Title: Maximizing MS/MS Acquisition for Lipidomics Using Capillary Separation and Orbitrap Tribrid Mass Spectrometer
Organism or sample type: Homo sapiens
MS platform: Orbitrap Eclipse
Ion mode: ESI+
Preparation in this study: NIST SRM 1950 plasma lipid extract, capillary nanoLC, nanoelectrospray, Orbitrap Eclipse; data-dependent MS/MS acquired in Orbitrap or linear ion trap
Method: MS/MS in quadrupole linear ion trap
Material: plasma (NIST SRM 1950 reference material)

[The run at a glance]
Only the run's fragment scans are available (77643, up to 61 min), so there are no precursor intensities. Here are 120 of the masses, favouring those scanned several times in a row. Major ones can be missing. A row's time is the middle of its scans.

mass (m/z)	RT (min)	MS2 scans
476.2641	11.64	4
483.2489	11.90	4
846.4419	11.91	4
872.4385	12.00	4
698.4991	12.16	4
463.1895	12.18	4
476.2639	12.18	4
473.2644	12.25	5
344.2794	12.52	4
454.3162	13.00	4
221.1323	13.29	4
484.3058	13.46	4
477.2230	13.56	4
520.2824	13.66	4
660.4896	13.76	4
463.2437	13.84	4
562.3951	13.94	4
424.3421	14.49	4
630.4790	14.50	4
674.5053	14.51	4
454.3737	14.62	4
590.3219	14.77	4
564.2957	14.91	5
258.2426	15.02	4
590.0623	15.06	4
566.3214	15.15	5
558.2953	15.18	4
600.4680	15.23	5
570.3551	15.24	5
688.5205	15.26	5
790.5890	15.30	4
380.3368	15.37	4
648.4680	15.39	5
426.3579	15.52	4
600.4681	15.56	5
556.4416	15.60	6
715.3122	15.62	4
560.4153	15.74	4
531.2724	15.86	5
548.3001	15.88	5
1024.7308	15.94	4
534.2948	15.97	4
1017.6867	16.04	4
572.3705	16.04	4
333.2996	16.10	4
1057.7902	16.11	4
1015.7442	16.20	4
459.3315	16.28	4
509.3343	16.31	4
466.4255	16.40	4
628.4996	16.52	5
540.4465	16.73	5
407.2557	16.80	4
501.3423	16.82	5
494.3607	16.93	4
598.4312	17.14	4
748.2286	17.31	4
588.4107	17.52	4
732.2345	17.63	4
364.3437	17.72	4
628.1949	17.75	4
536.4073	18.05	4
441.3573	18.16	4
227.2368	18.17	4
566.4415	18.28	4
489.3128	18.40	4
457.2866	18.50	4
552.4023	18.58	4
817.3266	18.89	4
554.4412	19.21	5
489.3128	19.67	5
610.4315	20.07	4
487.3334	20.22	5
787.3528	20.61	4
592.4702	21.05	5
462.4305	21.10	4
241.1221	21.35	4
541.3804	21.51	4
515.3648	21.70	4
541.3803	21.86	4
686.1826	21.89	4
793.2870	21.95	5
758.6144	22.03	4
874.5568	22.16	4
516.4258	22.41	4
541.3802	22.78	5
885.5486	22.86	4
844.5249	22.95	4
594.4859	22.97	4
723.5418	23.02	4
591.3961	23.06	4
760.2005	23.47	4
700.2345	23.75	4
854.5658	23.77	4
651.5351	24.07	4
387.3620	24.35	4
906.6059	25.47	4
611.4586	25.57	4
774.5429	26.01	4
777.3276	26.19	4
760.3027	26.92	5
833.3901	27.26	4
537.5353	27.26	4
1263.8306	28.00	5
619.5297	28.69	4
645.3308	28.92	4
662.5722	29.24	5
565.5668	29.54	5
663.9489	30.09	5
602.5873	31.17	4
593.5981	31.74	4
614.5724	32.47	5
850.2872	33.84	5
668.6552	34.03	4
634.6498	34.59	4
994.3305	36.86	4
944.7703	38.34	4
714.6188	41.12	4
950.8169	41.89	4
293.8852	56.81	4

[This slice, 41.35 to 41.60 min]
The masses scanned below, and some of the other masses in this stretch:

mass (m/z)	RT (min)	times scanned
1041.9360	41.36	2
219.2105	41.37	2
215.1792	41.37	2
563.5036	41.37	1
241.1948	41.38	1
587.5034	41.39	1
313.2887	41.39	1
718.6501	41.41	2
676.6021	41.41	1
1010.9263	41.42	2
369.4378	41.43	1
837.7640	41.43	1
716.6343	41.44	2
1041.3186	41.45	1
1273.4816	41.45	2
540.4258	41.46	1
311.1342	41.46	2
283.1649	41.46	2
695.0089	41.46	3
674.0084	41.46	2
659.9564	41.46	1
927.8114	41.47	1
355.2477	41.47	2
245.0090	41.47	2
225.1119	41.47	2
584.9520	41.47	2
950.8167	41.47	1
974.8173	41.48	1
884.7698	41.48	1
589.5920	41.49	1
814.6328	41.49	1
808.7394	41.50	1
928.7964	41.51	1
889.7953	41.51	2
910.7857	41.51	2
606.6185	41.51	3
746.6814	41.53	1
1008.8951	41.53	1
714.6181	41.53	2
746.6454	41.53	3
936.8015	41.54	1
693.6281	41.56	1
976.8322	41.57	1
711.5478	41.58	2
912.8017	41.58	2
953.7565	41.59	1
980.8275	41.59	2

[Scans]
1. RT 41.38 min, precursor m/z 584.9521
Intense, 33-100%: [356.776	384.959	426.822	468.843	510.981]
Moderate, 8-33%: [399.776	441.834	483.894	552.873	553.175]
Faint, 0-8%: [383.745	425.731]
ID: Likely inorganic or metal-containing ion.

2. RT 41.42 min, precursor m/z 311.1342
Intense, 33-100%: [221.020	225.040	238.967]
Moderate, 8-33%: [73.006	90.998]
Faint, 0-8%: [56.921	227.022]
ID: Likely siloxane background ion. A better scan would help confirm this.

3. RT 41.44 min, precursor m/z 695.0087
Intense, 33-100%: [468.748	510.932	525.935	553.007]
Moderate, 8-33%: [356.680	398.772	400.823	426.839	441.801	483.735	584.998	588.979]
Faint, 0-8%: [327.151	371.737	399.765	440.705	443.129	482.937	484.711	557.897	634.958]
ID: Likely inorganic or metal-containing ion.

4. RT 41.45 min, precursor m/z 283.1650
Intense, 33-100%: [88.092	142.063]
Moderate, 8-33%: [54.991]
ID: Ion formula probably C14H23N2O4+. A better scan would help confirm this.

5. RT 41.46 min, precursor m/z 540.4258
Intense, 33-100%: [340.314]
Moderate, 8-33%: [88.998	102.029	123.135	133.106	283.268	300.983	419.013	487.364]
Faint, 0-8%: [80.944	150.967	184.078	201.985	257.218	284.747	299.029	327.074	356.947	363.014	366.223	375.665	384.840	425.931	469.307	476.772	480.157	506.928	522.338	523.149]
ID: Ion formula probably C31H58NO6+. Much of the strong signal is not assigned to this ion.

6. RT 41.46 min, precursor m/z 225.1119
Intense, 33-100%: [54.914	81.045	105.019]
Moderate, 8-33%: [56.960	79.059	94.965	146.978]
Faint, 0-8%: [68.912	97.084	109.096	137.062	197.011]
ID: The ion is C12H17O4+. A better scan would help confirm this.

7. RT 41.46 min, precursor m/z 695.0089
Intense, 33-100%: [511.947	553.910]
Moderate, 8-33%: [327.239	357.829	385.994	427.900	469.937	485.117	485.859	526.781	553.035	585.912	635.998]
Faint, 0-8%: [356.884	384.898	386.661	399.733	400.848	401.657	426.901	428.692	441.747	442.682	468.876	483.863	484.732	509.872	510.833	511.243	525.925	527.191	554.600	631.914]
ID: Likely inorganic or metal-containing ion.

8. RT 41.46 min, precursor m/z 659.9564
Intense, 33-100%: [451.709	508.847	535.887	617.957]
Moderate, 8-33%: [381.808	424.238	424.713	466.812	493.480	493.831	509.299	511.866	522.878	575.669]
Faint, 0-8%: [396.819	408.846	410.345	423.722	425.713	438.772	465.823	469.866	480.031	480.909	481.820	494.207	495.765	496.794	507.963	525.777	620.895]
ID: Likely inorganic or metal-containing ion.

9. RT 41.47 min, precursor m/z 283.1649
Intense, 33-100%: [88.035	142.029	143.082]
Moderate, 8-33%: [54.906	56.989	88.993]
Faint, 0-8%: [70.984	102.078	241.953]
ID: Ion formula probably C14H23N2O4+. A better scan would help confirm this.
Chance of each structure for C7H11NO2 [2M+H]+: 1-morpholin-4-ylprop-2-en-1-one, C=CC(=O)N1CCOCC1 0.24; something else 0.76
Assigned peaks: 143.082: C6H11N2O2+

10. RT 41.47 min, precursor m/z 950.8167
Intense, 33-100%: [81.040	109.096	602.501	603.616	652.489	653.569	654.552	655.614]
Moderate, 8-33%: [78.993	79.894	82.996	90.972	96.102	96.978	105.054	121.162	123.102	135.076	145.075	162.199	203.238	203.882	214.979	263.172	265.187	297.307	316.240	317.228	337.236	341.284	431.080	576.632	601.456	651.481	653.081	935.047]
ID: The ion is C61H108NO6+.

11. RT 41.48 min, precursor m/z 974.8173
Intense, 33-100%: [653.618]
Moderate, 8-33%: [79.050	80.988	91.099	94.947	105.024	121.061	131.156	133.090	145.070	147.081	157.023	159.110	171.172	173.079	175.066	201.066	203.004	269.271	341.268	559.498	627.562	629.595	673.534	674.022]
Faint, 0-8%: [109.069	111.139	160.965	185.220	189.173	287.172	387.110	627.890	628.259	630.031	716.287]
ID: Ion formula probably C63H108NO6+.

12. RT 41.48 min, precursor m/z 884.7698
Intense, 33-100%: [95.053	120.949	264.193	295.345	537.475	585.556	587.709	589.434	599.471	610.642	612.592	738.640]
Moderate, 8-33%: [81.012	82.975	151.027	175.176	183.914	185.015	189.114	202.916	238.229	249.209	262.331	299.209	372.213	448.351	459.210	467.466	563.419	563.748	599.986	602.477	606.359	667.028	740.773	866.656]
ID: The ion is C56H102NO6+.

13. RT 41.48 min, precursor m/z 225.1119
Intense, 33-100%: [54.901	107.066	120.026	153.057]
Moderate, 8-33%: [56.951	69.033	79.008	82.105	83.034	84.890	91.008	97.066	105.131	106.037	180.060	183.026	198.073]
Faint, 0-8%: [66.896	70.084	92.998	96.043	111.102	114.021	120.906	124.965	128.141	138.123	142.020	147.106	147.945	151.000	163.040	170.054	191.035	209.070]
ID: The ion is C12H17O4+. A better scan would help confirm this. Much of the strong signal is not assigned to this ion.

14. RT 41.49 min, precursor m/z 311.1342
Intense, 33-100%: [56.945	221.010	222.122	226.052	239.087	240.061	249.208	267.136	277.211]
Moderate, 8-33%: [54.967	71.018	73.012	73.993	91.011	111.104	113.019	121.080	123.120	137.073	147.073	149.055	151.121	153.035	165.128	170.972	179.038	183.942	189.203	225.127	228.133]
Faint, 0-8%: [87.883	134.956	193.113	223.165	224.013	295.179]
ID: Likely siloxane background ion. A better scan would help confirm this.

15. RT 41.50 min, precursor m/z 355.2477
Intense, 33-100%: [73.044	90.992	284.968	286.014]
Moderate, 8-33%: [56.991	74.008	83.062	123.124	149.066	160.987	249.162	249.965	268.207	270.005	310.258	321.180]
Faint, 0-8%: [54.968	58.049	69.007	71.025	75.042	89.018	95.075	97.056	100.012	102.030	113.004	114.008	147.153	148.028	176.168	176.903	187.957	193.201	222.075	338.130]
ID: Likely siloxane background ion. A better scan would help confirm this.

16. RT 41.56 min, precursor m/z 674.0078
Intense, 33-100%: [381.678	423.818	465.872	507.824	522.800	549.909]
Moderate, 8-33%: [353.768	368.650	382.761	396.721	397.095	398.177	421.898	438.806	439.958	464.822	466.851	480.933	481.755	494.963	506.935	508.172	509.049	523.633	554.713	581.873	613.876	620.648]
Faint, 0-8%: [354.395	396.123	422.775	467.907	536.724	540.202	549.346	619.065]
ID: Likely inorganic or metal-containing ion.

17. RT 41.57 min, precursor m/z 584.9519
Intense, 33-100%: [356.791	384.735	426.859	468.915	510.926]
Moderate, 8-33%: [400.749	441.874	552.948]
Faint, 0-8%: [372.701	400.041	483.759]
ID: Likely inorganic or metal-containing ion.

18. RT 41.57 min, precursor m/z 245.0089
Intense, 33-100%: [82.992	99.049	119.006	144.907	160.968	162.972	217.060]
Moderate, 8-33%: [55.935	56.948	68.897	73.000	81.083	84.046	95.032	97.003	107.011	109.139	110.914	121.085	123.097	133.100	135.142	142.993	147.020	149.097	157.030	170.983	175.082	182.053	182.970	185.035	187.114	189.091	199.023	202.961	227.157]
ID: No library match. Formula: undetermined. Precursor loses C3H6 to 202.961.

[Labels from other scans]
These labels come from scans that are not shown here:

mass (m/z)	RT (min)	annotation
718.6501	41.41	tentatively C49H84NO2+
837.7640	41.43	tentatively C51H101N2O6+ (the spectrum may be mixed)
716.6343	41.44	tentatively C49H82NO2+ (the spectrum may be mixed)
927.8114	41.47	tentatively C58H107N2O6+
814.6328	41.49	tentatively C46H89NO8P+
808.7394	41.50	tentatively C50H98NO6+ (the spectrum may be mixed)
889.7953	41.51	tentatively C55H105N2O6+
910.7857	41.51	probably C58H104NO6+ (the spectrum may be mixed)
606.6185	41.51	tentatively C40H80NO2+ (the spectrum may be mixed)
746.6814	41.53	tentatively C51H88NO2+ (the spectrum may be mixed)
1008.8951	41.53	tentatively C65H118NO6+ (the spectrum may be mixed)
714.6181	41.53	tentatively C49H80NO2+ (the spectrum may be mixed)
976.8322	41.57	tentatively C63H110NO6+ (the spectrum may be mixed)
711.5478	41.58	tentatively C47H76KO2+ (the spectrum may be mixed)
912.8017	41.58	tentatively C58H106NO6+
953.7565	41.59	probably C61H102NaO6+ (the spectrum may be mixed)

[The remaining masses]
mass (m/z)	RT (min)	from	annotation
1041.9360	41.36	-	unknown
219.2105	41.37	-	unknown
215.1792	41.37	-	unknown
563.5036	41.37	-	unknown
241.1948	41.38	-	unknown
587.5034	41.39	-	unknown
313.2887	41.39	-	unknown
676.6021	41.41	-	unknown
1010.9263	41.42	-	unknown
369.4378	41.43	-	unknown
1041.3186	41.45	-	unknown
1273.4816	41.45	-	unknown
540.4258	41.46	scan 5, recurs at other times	tentatively C31H58NO6+ (the spectrum may be mixed) (perhaps background, or a peak's tail)
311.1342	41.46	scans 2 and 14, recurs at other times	probably a siloxane background ion (perhaps background, or a peak's tail)
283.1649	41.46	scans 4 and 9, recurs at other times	tentatively C14H23N2O4+ (perhaps background, or a peak's tail)
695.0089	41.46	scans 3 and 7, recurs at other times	probably an inorganic or metal-containing ion (perhaps background, or a peak's tail)
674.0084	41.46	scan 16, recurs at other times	probably an inorganic or metal-containing ion (perhaps background, or a peak's tail)
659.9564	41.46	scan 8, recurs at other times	probably an inorganic or metal-containing ion (perhaps background, or a peak's tail)
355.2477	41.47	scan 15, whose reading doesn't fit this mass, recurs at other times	unknown (perhaps background, or a peak's tail)
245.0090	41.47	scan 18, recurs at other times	unknown (perhaps background, or a peak's tail)
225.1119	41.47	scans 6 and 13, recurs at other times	probably C12H17O4+ (perhaps background, or a peak's tail)
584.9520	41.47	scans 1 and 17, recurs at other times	probably an inorganic or metal-containing ion (perhaps background, or a peak's tail)
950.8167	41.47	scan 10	probably C61H108NO6+
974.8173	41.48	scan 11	tentatively C63H108NO6+
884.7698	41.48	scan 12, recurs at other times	probably C56H102NO6+ (perhaps background, or a peak's tail)
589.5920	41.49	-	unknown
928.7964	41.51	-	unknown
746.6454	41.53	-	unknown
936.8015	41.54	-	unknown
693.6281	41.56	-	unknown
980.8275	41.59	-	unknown